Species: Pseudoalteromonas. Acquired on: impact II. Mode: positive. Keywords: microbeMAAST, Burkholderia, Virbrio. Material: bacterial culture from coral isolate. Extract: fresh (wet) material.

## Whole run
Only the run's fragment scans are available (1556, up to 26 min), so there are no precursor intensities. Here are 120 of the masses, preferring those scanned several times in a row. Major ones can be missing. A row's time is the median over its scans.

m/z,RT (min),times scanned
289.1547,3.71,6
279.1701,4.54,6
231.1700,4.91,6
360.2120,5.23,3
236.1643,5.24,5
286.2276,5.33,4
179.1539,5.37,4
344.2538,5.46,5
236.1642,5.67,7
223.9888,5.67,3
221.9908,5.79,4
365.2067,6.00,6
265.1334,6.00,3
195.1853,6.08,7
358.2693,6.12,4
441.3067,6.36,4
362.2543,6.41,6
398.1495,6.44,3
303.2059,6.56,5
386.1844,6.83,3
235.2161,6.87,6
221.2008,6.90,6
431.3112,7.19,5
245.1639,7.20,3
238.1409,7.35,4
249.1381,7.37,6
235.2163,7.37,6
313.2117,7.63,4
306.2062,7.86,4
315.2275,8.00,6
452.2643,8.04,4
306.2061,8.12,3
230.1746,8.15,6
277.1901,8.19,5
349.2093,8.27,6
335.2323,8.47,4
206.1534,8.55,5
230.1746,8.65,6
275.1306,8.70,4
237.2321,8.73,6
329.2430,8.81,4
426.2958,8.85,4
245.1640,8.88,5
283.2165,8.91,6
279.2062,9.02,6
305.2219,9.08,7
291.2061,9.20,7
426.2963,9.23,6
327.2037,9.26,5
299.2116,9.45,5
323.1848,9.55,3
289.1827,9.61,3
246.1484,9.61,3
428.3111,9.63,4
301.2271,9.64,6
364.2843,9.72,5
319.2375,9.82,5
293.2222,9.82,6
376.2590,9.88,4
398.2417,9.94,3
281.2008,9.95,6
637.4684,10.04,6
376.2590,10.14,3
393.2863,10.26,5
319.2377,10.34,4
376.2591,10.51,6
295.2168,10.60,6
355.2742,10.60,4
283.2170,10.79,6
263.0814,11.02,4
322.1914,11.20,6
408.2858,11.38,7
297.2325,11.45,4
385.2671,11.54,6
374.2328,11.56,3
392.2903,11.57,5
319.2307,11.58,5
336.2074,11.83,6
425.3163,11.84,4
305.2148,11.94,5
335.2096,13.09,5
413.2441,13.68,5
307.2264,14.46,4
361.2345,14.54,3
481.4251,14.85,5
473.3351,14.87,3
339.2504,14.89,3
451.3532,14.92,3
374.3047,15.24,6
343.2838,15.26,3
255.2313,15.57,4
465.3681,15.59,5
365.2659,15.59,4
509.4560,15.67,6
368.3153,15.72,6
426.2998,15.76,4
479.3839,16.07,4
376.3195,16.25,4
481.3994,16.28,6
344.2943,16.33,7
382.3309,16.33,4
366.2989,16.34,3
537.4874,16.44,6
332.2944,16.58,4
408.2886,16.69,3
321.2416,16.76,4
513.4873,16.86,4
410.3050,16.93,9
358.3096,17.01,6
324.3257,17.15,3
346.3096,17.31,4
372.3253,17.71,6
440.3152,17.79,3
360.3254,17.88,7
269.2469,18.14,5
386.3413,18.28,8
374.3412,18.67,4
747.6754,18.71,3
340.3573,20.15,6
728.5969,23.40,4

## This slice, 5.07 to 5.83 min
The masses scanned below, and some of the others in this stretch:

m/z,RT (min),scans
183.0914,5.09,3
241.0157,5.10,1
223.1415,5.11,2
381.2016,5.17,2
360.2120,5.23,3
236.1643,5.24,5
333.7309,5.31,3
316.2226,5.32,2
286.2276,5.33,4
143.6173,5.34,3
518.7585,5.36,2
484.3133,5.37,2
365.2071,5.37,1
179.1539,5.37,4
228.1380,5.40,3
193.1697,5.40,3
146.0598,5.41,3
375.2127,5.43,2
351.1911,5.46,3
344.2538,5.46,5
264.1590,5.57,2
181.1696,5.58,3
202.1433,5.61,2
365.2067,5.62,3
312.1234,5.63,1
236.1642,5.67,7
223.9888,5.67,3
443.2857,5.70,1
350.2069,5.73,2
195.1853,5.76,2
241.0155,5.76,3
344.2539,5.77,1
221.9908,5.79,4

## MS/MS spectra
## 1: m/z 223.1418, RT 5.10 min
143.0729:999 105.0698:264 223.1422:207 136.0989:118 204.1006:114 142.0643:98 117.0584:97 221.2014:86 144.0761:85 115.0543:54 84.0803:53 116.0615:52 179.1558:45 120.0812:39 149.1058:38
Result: Fragments with one fitting formula: 84.0803 C5H10N+.

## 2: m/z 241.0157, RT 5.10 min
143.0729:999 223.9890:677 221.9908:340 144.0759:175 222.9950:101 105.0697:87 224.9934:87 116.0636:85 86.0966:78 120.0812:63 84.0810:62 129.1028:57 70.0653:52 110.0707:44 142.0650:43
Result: Neutral losses: NH3 to 223.9890. Fragments with one fitting formula: 105.0697 C8H9+.

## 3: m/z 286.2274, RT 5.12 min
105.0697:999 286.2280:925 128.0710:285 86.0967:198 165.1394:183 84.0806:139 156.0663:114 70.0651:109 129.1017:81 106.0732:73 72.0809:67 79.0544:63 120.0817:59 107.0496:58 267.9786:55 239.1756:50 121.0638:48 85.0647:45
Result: Formula candidates: C18H28N3+ 0.20. Fragments with one fitting formula: 105.0697 C8H9+, 86.0967 C5H12N+, 84.0806 C5H10N+, 79.0544 C6H7+, 72.0809 C4H10N+, 70.0651 C4H8N+. Commonly read as 86.0967 (leucine or isoleucine immonium), though other structures fit.

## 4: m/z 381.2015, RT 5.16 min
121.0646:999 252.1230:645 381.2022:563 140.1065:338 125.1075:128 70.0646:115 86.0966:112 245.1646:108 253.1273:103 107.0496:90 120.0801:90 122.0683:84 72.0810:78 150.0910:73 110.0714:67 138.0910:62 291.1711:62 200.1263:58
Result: Formula candidates: C19H29N2O6+ 0.61. Top candidate: [M+H]+ of C19H28N2O6. Assuming C19H29N2O6+: fragment formulas: 291.1711 C16H23N2O3+, 252.1230 C13H18NO4+, 245.1646 C15H21N2O+, 150.0910 C9H12NO+, 140.1065 C8H14NO+, 138.0910 C8H12NO+, 125.1075 C7H13N2+, 121.0646 C8H9O+, 120.0801 C8H10N+, 107.0496 C7H7O+, 86.0966 C5H12N+, 72.0810 C4H10N+, 70.0646 C4H8N+.

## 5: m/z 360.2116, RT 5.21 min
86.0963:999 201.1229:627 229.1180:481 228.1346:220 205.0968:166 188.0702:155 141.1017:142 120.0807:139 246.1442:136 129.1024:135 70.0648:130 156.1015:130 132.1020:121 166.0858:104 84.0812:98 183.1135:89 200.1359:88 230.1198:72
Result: Likely formula C16H29N3O6 ([M+H]+, ion C16H30N3O6+).
Peaks:
m/z 70.0648 C4H8N+
m/z 84.0812 C5H10N+
m/z 86.0963 C5H12N+
m/z 120.0807 C8H10N+
m/z 129.1024 C6H13N2O+
m/z 132.1020 C6H14NO2+
m/z 141.1017 C7H13N2O+
m/z 156.1015 C8H14NO2+
m/z 166.0858 C9H12NO2+
m/z 183.1135 C9H15N2O2+
m/z 188.0702 C11H10NO2+
m/z 201.1229 C9H17N2O3+
m/z 228.1346 C10H18N3O3+
m/z 229.1180 C10H17N2O4+
m/z 246.1442 C10H20N3O4+
Candidates for C16H29N3O6 [M+H]+, with the chance of each:
Leu-Asp-Ile, CCC(C)C(NC(=O)C(CC(=O)O)NC(=O)C(N)CC(C)C)C(=O)O: 10%
Ile-Asp-Ile, CCC(C)C(N)C(=O)NC(CC(=O)O)C(=O)NC(C(=O)O)C(C)CC: 8%
Leu-Asp-Leu, CC(C)CC(N)C(=O)NC(CC(=O)O)C(=O)NC(CC(C)C)C(=O)O: 6%
Ile-Asp-Leu, CCC(C)C(N)C(=O)NC(CC(=O)O)C(=O)NC(CC(C)C)C(=O)O: 4%
other: 72%

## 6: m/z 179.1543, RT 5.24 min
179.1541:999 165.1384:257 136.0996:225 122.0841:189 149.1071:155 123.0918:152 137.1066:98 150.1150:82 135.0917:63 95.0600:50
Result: The ion is C11H19N2+.
Peaks:
m/z 95.0600 C5H7N2+ loss of C6H12
m/z 122.0841 C7H10N2+•
m/z 123.0918 C7H11N2+ loss of C4H8
m/z 135.0917 C8H11N2+ loss of C3H8
m/z 136.0996 C8H12N2+•
m/z 137.1066 C8H13N2+ loss of C3H6
m/z 149.1071 C9H13N2+ loss of C2H6
m/z 150.1150 C9H14N2+•
m/z 165.1384 C10H17N2+ loss of CH2
m/z 179.1541 C11H19N2+ (precursor)

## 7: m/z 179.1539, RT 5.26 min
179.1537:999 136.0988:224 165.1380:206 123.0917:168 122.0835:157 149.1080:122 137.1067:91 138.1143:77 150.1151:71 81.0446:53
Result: The ion is C11H19N2+.
Peaks:
m/z 81.0446 C4H5N2+ loss of C7H14
m/z 122.0835 C7H10N2+•
m/z 123.0917 C7H11N2+ loss of C4H8
m/z 136.0988 C8H12N2+•
m/z 137.1067 C8H13N2+ loss of C3H6
m/z 149.1080 C9H13N2+ loss of C2H6
m/z 150.1151 C9H14N2+•
m/z 165.1380 C10H17N2+ loss of CH2
m/z 179.1537 C11H19N2+ (precursor)

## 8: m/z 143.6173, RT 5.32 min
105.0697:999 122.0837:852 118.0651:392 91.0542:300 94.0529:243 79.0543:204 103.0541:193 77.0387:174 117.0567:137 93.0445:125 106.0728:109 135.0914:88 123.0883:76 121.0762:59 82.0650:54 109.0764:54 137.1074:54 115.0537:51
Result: No confident match or formula.

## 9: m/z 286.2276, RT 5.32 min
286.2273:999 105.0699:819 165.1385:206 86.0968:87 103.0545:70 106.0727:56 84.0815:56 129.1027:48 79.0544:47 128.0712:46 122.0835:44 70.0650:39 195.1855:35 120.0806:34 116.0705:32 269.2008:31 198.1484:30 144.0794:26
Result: C18H28N3+ fits the precursor's mass; [M+H]+ of C18H27N3. Structure not assigned.
Peaks:
m/z 70.0650 C4H8N+
m/z 79.0544 C6H7+
m/z 84.0815 C5H10N+
m/z 86.0968 C5H12N+
m/z 103.0545 C8H7+
m/z 105.0699 C8H9+
m/z 120.0806 C8H10N+
m/z 165.1385 C10H17N2+
m/z 195.1855 C12H23N2+ loss of C6H5N
m/z 286.2273 C18H28N3+ (precursor)

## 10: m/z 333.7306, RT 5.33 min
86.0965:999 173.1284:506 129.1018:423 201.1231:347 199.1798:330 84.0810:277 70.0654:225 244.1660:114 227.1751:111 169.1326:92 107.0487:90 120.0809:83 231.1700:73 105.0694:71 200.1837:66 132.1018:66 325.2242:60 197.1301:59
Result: Fragments with one fitting formula: 132.1018 C6H14NO2+, 120.0809 C8H10N+, 105.0694 C8H9+, 86.0965 C5H12N+, 84.0810 C5H10N+, 70.0654 C4H8N+. Commonly read as 86.0965 (leucine or isoleucine immonium), 84.0810 (lysine or pipecolate immonium), 70.0654 (proline immonium), though other structures fit.

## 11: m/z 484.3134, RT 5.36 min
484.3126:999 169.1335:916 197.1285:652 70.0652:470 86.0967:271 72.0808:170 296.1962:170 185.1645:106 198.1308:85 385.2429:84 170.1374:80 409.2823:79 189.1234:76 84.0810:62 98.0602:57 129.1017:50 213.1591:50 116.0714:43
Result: Likely formula C23H41N5O6 ([M+H]+, ion C23H42N5O6+).
Peaks:
m/z 70.0652 C4H8N+
m/z 72.0808 C4H10N+
m/z 84.0810 C5H10N+
m/z 86.0967 C5H12N+
m/z 98.0602 C5H8NO+
m/z 116.0714 C5H10NO2+
m/z 129.1017 C6H13N2O+
m/z 169.1335 C9H17N2O+
m/z 185.1645 C10H21N2O+
m/z 189.1234 C8H17N2O3+
m/z 197.1285 C10H17N2O2+
m/z 213.1591 C11H21N2O2+
m/z 296.1962 C15H26N3O3+
m/z 385.2429 C18H33N4O5+ loss of C5H9NO
m/z 484.3126 C23H42N5O6+ (precursor)

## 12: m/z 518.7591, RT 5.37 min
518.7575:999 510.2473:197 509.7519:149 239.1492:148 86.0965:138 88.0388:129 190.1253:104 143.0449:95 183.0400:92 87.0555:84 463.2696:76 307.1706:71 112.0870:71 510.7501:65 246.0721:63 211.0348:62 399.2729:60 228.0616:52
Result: Fragments with one fitting formula: 143.0449 C5H7N2O3+, 88.0388 C3H6NO2+, 87.0555 C3H7N2O+, 86.0965 C5H12N+. Commonly read as 86.0965 (leucine or isoleucine immonium), though other structures fit.

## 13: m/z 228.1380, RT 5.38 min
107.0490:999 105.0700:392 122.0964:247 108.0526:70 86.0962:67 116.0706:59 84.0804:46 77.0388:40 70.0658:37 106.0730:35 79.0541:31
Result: Likely formula C15H17NO ([M+H]+, ion C15H18NO+).
Peaks:
m/z 77.0388 C6H5+
m/z 84.0804 C5H10N+
m/z 86.0962 C5H12N+
m/z 105.0700 C8H9+
m/z 107.0490 C7H7O+
m/z 122.0964 C8H12N+
Candidates for C15H17NO [M+H]+, with the chance of each:
4-[(2-phenylethylamino)methyl]phenol, Oc1ccc(CNCCc2ccccc2)cc1: 34%
2-[(2-phenylethylamino)methyl]phenol, Oc1ccccc1CNCCc1ccccc1: 6%
other: 60%

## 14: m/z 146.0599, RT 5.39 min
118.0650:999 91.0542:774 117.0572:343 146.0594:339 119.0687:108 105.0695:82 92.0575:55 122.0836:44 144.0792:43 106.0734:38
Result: The ion is C9H8NO+.
Peaks:
m/z 91.0542 C7H7+ loss of C2HNO
m/z 117.0572 C8H7N+•
m/z 118.0650 C8H8N+ loss of CO
m/z 146.0594 C9H8NO+ (precursor)

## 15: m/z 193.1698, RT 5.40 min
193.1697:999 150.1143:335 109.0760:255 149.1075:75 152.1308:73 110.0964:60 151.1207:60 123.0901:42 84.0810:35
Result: The ion is C12H21N2+.
Peaks:
m/z 84.0810 C5H10N+
m/z 109.0760 C6H9N2+ loss of C6H12
m/z 110.0964 C7H12N+ loss of C5H9N
m/z 149.1075 C9H13N2+ loss of C3H8
m/z 150.1143 C9H14N2+•
m/z 193.1697 C12H21N2+ (precursor)

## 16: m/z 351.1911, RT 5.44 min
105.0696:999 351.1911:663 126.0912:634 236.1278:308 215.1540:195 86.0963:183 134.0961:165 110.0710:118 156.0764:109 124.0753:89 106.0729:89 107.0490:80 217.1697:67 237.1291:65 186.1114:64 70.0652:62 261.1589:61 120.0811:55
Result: Best formula C18H26N2O5 as [M+H]+; not identified further.
Peaks:
m/z 70.0652 C4H8N+
m/z 86.0963 C5H12N+
m/z 105.0696 C8H9+
m/z 107.0490 C7H7O+
m/z 120.0811 C8H10N+
m/z 124.0753 C7H10NO+
m/z 126.0912 C7H12NO+
m/z 134.0961 C9H12N+
m/z 186.1114 C9H16NO3+
m/z 215.1540 C14H19N2+
m/z 217.1697 C14H21N2+
m/z 236.1278 C13H18NO3+
m/z 261.1589 C15H21N2O2+ loss of C3H6O3
m/z 351.1911 C18H27N2O5+ (precursor)

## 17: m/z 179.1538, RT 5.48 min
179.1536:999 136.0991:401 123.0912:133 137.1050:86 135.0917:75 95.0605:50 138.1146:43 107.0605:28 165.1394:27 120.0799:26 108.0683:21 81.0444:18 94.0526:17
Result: Likely formula C11H18N2 ([M+H]+, ion C11H19N2+).
Peaks:
m/z 81.0444 C4H5N2+ loss of C7H14
m/z 95.0605 C5H7N2+ loss of C6H12
m/z 107.0605 C6H7N2+ loss of C5H12
m/z 120.0799 C8H10N+ loss of C3H9N
m/z 123.0912 C7H11N2+ loss of C4H8
m/z 135.0917 C8H11N2+ loss of C3H8
m/z 136.0991 C8H12N2+•
m/z 165.1394 C10H17N2+ loss of CH2
m/z 179.1536 C11H19N2+ (precursor)

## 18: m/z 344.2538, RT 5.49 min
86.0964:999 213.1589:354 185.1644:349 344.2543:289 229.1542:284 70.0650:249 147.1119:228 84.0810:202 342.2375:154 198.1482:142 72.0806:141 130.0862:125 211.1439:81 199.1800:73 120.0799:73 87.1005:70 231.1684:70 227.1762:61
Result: Likely formula C17H33N3O4 ([M+H]+, ion C17H34N3O4+).
Peaks:
m/z 70.0650 C4H8N+
m/z 72.0806 C4H10N+
m/z 84.0810 C5H10N+
m/z 86.0964 C5H12N+
m/z 120.0799 C8H10N+
m/z 130.0862 C6H12NO2+
m/z 147.1119 C6H15N2O2+
m/z 185.1644 C10H21N2O+
m/z 198.1482 C11H20NO2+
m/z 199.1800 C11H23N2O+
m/z 211.1439 C11H19N2O2+
m/z 213.1589 C11H21N2O2+
m/z 229.1542 C11H21N2O3+
m/z 344.2543 C17H34N3O4+ (precursor)

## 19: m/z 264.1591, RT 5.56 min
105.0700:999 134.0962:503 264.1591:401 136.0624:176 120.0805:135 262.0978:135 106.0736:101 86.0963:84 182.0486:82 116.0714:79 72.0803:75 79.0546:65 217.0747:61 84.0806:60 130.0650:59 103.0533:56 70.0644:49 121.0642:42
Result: Likely formula C15H21NO3 ([M+H]+, ion C15H22NO3+).
Peaks:
m/z 70.0644 C4H8N+
m/z 72.0803 C4H10N+
m/z 79.0546 C6H7+
m/z 84.0806 C5H10N+
m/z 86.0963 C5H12N+
m/z 103.0533 C8H7+
m/z 105.0700 C8H9+
m/z 116.0714 C5H10NO2+
m/z 120.0805 C8H10N+
m/z 121.0642 C8H9O+
m/z 130.0650 C9H8N+
m/z 134.0962 C9H12N+
m/z 264.1591 C15H22NO3+ (precursor)

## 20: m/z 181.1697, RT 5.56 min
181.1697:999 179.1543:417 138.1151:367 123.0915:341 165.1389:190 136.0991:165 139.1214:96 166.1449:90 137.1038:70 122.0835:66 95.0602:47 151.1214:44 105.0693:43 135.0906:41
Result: Likely formula C11H20N2 ([M+H]+, ion C11H21N2+).

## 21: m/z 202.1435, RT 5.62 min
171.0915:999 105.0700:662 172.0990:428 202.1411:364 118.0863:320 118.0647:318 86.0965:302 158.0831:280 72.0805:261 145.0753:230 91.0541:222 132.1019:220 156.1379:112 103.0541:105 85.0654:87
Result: Likely formula C10H19NO3 ([M+H]+, ion C10H20NO3+).
Peaks:
m/z 72.0805 C4H10N+
m/z 85.0654 C5H9O+
m/z 86.0965 C5H12N+
m/z 91.0541 C7H7+
m/z 103.0541 C8H7+
m/z 105.0700 C8H9+
m/z 118.0647 C8H8N+
m/z 118.0863 C5H12NO2+ loss of C5H8O
m/z 132.1019 C6H14NO2+ loss of C4H6O
m/z 156.1379 C9H18NO+ loss of CH2O2
m/z 202.1411 C10H20NO3+ (precursor)

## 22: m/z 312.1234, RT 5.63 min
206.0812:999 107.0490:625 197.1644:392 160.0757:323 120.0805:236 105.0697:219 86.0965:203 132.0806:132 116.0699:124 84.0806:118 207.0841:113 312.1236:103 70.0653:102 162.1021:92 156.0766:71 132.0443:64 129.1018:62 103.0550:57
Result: Fragments with one fitting formula: 162.1021 C9H12N3+, 156.0766 C6H10N3O2+, 132.0806 C9H10N+, 120.0805 C8H10N+, 116.0699 C5H10NO2+, 107.0490 C7H7O+, 105.0697 C8H9+, 86.0965 C5H12N+, 84.0806 C5H10N+, 70.0653 C4H8N+. Commonly read as 120.0805 (phenylalanine immonium), 86.0965 (leucine or isoleucine immonium), though other structures fit.

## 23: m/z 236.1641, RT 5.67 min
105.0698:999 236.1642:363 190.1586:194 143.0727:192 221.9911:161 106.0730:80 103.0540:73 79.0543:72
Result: [M+H]+ of C14H21NO2; a weak lead is 4-methyl-2-(2-phenylethylamino)pentanoic acid, CC(C)CC(NCCc1ccccc1)C(=O)O or something close to it. Class: Carboxylic acids and derivatives.
Peaks:
m/z 79.0543 C6H7+
m/z 103.0540 C8H7+
m/z 105.0698 C8H9+
m/z 190.1586 C13H20N+ loss of CH2O2
m/z 236.1642 C14H22NO2+ (precursor)
Candidates for C14H21NO2 [M+H]+, with the chance of each:
4-methyl-2-(2-phenylethylamino)pentanoic acid, CC(C)CC(NCCc1ccccc1)C(=O)O: 37%
other: 63%

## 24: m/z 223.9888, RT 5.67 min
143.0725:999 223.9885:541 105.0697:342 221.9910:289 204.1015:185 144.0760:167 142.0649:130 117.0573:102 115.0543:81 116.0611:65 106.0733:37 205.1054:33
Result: Not annotated.

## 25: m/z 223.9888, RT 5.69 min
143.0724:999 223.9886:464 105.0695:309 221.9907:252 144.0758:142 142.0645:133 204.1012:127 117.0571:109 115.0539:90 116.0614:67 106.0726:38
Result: Unknown.

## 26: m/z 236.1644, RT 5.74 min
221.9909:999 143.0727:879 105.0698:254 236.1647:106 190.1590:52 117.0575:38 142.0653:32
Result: The ion is C14H22NO2+. Some main peaks are unassigned, so the spectrum may be mixed.

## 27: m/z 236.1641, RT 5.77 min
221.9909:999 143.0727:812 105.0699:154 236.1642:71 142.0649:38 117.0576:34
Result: The ion is C14H22NO2+. Some main peaks are unassigned, so the spectrum may be mixed.

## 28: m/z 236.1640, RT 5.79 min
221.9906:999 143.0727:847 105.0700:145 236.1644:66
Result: The ion is C14H22NO2+. Some main peaks are unassigned, so the spectrum may be mixed.

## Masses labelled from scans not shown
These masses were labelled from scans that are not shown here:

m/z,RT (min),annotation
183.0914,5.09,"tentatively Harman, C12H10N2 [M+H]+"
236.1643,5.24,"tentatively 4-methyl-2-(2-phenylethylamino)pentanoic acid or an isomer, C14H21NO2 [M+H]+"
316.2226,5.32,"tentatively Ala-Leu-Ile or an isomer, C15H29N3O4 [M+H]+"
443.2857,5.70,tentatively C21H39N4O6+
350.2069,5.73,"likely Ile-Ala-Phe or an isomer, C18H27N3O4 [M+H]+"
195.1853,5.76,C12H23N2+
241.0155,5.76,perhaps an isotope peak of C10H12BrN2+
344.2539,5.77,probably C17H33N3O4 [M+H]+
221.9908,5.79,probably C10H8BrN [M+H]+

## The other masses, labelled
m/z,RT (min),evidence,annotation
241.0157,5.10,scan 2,unknown
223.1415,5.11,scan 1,unknown
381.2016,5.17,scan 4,unknown
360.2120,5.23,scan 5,probably C16H29N3O6 [M+H]+
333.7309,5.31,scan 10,unknown
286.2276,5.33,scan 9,probably C18H27N3 [M+H]+
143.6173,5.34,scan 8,unknown
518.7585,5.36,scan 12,unknown
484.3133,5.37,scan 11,probably C23H41N5O6 [M+H]+
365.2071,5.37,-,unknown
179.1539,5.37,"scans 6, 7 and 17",probably C11H18N2 [M+H]+
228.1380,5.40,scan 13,probably C15H17NO [M+H]+
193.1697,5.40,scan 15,C12H21N2+
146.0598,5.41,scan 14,C9H8NO+
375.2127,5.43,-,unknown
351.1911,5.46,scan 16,probably C18H26N2O5 [M+H]+
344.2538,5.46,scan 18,probably C17H33N3O4 [M+H]+
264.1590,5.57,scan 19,probably C15H21NO3 [M+H]+
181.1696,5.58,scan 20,probably C11H20N2 [M+H]+
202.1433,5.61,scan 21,probably C10H19NO3 [M+H]+
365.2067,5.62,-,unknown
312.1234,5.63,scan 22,unknown
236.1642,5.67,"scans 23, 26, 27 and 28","tentatively 4-methyl-2-(2-phenylethylamino)pentanoic acid or an isomer, C14H21NO2 [M+H]+"
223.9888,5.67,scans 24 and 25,unknown